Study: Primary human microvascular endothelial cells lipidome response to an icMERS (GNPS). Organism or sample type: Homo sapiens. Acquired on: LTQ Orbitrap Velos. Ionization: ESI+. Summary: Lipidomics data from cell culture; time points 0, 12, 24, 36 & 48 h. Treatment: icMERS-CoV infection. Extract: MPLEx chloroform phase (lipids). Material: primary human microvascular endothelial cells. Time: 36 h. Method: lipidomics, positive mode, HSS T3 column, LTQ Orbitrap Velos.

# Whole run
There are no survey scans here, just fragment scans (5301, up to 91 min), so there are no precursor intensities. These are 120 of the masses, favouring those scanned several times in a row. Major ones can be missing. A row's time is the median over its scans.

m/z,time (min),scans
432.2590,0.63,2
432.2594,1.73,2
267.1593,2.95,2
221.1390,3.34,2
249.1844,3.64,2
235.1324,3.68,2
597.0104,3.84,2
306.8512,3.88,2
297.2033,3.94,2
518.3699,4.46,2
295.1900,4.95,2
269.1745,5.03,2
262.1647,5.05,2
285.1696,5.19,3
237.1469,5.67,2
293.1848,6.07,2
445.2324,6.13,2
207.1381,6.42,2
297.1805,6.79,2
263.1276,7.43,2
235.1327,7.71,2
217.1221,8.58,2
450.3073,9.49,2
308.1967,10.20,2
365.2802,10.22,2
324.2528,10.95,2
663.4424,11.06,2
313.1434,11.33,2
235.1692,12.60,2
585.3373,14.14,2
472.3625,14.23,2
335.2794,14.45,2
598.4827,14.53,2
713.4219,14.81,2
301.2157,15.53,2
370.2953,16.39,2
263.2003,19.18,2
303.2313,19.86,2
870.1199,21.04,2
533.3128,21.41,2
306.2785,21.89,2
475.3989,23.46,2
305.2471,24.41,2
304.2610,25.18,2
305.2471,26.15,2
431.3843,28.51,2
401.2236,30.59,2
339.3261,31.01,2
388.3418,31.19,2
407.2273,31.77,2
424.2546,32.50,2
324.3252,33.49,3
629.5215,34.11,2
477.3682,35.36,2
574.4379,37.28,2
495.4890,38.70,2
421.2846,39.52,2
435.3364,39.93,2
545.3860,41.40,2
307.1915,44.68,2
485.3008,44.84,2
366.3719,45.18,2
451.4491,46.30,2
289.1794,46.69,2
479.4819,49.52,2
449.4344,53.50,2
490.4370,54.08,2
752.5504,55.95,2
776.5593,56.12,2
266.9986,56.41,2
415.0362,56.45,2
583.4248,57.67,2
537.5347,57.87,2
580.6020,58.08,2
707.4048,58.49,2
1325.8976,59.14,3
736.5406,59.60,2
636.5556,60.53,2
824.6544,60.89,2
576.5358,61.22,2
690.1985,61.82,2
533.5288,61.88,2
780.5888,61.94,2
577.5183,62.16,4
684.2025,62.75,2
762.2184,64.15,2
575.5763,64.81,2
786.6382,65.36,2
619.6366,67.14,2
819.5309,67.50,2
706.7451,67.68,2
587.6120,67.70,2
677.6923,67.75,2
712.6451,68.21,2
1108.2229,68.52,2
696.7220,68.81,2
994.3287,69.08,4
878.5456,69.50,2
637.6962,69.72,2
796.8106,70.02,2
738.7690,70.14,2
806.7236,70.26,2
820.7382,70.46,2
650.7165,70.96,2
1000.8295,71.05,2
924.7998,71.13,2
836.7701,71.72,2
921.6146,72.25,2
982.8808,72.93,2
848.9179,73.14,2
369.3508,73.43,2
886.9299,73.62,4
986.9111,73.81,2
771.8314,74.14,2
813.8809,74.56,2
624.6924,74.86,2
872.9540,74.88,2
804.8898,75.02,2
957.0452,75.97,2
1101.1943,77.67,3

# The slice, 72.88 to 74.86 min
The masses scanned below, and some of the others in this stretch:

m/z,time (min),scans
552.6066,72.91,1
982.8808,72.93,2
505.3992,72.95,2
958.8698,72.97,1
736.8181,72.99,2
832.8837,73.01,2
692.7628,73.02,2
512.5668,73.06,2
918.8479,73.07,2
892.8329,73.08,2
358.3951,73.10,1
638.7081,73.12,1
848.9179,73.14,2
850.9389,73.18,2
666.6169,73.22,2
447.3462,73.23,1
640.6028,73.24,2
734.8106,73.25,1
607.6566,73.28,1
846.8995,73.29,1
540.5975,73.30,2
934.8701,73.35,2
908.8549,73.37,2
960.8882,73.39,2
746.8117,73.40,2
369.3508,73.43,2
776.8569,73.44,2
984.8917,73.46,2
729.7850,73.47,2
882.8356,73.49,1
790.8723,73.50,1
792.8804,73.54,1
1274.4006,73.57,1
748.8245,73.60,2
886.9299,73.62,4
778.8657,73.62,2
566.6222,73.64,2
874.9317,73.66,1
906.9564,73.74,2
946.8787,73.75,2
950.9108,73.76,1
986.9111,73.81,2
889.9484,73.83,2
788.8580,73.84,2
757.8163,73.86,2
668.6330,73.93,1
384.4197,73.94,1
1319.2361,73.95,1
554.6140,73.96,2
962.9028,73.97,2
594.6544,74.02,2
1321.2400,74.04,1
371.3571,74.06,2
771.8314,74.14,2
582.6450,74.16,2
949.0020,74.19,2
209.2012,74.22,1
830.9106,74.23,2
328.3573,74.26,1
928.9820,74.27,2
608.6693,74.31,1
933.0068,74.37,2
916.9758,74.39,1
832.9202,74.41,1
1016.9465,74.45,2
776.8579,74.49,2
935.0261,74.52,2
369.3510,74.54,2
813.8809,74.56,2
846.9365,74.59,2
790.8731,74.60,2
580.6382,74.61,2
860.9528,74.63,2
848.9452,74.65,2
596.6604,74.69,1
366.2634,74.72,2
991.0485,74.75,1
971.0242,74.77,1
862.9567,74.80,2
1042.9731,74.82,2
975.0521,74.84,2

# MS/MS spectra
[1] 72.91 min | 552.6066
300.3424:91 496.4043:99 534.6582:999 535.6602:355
Tentative composition C37H78NO+.

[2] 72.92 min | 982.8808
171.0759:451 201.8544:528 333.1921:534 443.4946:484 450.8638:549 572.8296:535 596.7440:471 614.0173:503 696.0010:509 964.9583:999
Tentative composition C63H116NO6+.

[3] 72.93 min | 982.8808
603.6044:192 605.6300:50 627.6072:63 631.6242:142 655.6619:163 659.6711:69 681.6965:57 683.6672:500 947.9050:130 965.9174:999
Tentative composition C63H116NO6+. Some main peaks are unassigned, so the spectrum may be mixed.

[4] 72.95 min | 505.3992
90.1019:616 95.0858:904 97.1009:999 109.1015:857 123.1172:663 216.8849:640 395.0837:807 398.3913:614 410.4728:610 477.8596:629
Tentative composition C30H53N2O4+.

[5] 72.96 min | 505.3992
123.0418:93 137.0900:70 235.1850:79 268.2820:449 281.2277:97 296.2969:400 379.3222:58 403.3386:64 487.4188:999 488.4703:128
Tentative composition C30H53N2O4+. A better scan would help confirm this.

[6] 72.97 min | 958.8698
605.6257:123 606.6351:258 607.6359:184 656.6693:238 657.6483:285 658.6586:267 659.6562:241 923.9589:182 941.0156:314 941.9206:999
Tentative composition C61H114NO6+. The selected precursor is its M+2 isotope peak.

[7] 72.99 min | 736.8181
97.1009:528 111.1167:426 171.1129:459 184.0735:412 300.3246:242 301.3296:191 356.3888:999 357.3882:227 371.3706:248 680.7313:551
Low-mass fragments fit 171.1129 C8H15N2O2+, 111.1167 C8H15+, 97.1009 C7H13+.

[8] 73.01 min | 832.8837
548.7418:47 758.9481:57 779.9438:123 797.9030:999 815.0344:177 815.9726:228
Tentative composition C56H114NO2+. A better scan would help confirm this. Some main peaks are unassigned, so the spectrum may be mixed.

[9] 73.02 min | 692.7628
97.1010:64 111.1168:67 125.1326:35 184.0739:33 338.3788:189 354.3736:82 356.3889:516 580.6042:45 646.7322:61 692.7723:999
Likely inorganic or metal-containing ion. A better scan would help confirm this. Estimated probability 0.78.

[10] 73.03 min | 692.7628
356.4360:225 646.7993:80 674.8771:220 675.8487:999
Likely inorganic or metal-containing ion. Estimated probability 0.65.

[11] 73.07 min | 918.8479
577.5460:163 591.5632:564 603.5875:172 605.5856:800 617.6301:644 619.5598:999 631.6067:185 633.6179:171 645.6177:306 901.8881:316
Tentative composition C58H112NO6+.

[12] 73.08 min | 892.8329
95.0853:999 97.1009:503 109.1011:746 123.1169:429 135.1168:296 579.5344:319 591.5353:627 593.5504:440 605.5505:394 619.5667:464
Lipid: TG 53:1 (C56H106O6, [M+NH4]+).

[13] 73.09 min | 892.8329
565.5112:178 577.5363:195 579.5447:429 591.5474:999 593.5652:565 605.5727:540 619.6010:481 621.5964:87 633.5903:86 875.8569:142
Ion formula C56H110NO6+; adduct and structure open.

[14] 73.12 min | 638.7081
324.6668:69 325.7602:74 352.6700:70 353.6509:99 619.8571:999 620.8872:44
Likely inorganic or metal-containing ion. Estimated probability 0.65.

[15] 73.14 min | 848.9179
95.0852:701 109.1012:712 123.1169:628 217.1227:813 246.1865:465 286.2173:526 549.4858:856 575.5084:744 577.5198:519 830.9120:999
Low-mass fragments fit 123.1169 C9H15+, 109.1012 C8H13+, 95.0852 C7H11+.

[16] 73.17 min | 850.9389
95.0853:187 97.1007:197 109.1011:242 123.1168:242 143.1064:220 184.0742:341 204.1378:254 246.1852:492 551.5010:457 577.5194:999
Low-mass fragments fit 123.1168 C9H15+, 109.1011 C8H13+, 97.1007 C7H13+, 95.0853 C7H11+.

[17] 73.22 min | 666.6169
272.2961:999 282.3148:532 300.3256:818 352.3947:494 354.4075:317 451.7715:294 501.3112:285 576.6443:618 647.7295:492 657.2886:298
Ion formula C45H80NO2+; adduct and structure open. A better scan would help confirm this.

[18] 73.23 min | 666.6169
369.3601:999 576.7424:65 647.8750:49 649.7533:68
Tentative composition C45H80NO2+. Estimated probability 0.90. Likely class: Steroids and steroid derivatives. A better scan would help confirm this.

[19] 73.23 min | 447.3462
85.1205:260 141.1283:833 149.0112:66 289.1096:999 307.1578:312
Tentative composition C28H47O4+. A better scan would help confirm this. Some main peaks are unassigned, so the spectrum may be mixed.

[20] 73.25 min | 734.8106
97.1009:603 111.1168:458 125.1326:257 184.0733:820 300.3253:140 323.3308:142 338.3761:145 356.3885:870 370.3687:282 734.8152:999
Low-mass fragments fit 125.1326 C9H17+, 111.1168 C8H15+, 97.1009 C7H13+.

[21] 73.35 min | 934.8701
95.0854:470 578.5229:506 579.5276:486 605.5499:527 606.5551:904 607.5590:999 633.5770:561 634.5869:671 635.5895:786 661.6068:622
Tentative composition C59H114NO6+. The selected precursor is its M+2 isotope peak.

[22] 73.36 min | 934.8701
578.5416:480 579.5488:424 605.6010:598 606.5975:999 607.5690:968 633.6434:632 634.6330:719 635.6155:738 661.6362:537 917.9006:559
Tentative composition C59H114NO6+. The selected precursor is its M+2 isotope peak.

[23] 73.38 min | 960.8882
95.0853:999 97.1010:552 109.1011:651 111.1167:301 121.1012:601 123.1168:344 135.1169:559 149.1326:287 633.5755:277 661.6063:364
Tentative composition C61H116NO6+.

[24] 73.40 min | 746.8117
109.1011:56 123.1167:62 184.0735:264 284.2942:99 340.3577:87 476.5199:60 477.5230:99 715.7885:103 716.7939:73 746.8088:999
Low-mass fragments fit 123.1167 C9H15+, 109.1011 C8H13+.

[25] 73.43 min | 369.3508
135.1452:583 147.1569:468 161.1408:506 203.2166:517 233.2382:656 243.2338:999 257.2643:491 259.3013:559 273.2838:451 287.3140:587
Ion formula C27H45+; adduct and structure open. A better scan would help confirm this. Some main peaks are unassigned, so the spectrum may be mixed.

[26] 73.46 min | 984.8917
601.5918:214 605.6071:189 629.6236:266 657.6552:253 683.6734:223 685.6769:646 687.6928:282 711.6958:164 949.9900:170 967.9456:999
Tentative composition C63H118NO6+.

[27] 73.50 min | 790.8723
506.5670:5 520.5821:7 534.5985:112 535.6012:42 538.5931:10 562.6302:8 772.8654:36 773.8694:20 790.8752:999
Mass differences fit H2O to 772.8654. [M+H]+ of C54H111NO; a weak lead is N,N-dioctadecyloctadecan-1-amine oxide, CCCCCCCCCCCCCCCCCC[N+]([O-])(CCCCCCCCCCCCCCCCCC)CCCCCCCCCCCCCCCCCC or something close to it. Estimated probability 0.60.

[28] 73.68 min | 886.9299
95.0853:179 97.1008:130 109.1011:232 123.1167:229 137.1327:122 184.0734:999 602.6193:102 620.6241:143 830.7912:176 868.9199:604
Mass differences fit H2O to 868.9199. Low-mass fragments fit 137.1327 C10H17+, 123.1167 C9H15+, 109.1011 C8H13+, 97.1008 C7H13+, 95.0853 C7H11+.

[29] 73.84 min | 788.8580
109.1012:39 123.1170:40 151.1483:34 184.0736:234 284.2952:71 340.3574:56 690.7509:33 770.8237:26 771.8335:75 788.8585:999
Mass differences fit NH3 to 771.8335. Low-mass fragments fit 151.1483 C11H19+, 123.1170 C9H15+, 109.1012 C8H13+.

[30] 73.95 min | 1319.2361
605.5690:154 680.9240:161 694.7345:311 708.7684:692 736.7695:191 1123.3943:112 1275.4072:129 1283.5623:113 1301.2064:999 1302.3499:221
Tentative composition C90H160NO4+. This ion alone may not settle the call.

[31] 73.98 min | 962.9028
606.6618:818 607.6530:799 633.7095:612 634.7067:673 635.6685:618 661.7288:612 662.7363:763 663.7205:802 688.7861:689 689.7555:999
Tentative composition C61H118NO6+. The selected precursor is its M+2 isotope peak.

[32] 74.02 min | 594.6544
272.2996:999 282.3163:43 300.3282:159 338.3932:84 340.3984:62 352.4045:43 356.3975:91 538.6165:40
Ion formula C40H84NO+; adduct and structure open. A better scan would help confirm this. Some main peaks are unassigned, so the spectrum may be mixed.

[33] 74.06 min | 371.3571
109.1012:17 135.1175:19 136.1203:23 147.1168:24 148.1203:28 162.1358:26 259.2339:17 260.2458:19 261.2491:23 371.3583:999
Low-mass fragments fit 147.1168 C11H15+, 135.1175 C10H15+, 109.1012 C8H13+.

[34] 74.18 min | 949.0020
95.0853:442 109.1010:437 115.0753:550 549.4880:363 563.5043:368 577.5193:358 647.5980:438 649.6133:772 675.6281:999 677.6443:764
Low-mass fragments fit 115.0753 C6H11O2+, 109.1010 C8H13+, 95.0853 C7H11+.

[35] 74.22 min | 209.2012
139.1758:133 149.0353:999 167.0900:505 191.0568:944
Ion formula C13H25N2+; adduct and structure open. A better scan would help confirm this. Some main peaks are unassigned, so the spectrum may be mixed.

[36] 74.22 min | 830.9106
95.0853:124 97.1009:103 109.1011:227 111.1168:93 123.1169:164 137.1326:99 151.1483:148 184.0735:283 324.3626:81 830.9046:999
Low-mass fragments fit 151.1483 C11H19+, 123.1169 C9H15+, 109.1011 C8H13+, 97.1009 C7H13+, 95.0853 C7H11+.

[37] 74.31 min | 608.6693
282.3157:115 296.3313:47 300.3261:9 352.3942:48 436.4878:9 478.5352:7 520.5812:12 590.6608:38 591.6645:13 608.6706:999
Mass differences fit H2O to 590.6608. Tentative composition C41H86NO+. A better scan would help confirm this. Estimated probability 0.79.

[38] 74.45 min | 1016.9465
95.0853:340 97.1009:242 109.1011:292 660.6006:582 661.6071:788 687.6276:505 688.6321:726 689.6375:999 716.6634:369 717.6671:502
Tentative composition C65H124NO6+. The selected precursor is its M+2 isotope peak.

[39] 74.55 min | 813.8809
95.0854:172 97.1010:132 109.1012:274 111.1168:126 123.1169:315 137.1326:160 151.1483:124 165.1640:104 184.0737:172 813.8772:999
Low-mass fragments fit 137.1326 C10H17+, 123.1169 C9H15+, 109.1012 C8H13+, 97.1010 C7H13+, 95.0854 C7H11+.

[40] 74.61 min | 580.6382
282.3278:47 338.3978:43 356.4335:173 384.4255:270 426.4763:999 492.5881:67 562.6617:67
Ion formula C39H82NO+; adduct and structure open. A better scan would help confirm this.

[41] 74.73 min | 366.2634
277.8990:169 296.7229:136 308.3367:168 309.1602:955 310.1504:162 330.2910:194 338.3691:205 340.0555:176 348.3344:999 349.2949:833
Tentative composition C21H36NO4+.

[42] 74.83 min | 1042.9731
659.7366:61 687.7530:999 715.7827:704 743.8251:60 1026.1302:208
Tentative composition C67H128NO6+.

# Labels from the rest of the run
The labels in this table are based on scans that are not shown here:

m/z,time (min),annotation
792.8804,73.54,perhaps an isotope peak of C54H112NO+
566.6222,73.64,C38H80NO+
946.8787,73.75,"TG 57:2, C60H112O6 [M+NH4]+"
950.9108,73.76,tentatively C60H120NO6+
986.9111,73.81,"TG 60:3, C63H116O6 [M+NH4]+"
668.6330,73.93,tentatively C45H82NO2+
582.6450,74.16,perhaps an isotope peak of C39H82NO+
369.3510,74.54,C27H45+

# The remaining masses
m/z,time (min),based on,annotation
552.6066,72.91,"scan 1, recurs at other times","tentatively C37H78NO+ (perhaps background, or a peak's tail)"
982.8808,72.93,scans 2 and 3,tentatively C63H116NO6+
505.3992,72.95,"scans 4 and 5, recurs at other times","tentatively C30H53N2O4+ (perhaps background, or a peak's tail)"
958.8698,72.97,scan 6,perhaps an isotope peak of C61H114NO6+
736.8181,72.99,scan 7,unknown
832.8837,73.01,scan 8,tentatively C56H114NO2+ (the spectrum may be mixed)
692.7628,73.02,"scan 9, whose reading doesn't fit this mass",unknown
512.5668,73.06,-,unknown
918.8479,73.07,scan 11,tentatively C58H112NO6+
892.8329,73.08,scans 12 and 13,"TG 53:1, C56H106O6 [M+NH4]+"
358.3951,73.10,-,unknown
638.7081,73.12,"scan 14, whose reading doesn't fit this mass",unknown
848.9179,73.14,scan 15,unknown
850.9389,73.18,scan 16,unknown
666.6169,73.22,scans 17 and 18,probably C45H80NO2+
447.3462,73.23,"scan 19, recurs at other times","tentatively C28H47O4+ (the spectrum may be mixed) (perhaps background, or a peak's tail)"
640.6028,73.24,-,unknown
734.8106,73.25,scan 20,unknown
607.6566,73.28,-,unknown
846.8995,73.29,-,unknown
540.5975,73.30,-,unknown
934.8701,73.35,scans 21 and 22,perhaps an isotope peak of C59H114NO6+
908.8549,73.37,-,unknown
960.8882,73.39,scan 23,perhaps an isotope peak of C61H116NO6+
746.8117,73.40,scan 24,unknown
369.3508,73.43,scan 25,probably C27H45+ (the spectrum may be mixed)
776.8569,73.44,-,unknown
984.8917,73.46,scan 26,tentatively C63H118NO6+
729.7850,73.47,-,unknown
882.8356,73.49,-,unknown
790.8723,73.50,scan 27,"tentatively N,N-dioctadecyloctadecan-1-amine oxide or an isomer, C54H111NO [M+H]+, usually a lab contaminant"
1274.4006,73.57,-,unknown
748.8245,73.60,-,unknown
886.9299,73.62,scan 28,unknown
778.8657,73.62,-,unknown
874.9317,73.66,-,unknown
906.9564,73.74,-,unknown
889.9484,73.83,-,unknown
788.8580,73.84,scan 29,unknown
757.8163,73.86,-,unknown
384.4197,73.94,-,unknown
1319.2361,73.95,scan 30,tentatively C90H160NO4+
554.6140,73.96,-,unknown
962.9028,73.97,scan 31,perhaps an isotope peak of C61H118NO6+
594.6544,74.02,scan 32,probably C40H84NO+ (the spectrum may be mixed)
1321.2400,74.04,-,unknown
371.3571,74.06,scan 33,unknown
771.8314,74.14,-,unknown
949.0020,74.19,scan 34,unknown
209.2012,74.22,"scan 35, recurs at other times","probably C13H25N2+ (the spectrum may be mixed) (perhaps background, or a peak's tail)"
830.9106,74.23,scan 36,unknown
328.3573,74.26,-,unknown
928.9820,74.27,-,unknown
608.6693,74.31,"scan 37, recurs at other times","tentatively C41H86NO+ (perhaps background, or a peak's tail)"
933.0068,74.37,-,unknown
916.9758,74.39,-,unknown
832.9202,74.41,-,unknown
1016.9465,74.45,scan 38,perhaps an isotope peak of C65H124NO6+
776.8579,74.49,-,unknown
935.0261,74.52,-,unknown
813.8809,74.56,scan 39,unknown
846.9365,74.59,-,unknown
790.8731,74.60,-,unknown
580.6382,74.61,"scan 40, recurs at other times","probably C39H82NO+ (perhaps background, or a peak's tail)"
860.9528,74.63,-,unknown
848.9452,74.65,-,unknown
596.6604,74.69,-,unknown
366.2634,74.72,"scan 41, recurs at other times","tentatively C21H36NO4+ (perhaps background, or a peak's tail)"
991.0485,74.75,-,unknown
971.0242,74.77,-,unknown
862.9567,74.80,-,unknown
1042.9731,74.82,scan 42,tentatively C67H128NO6+
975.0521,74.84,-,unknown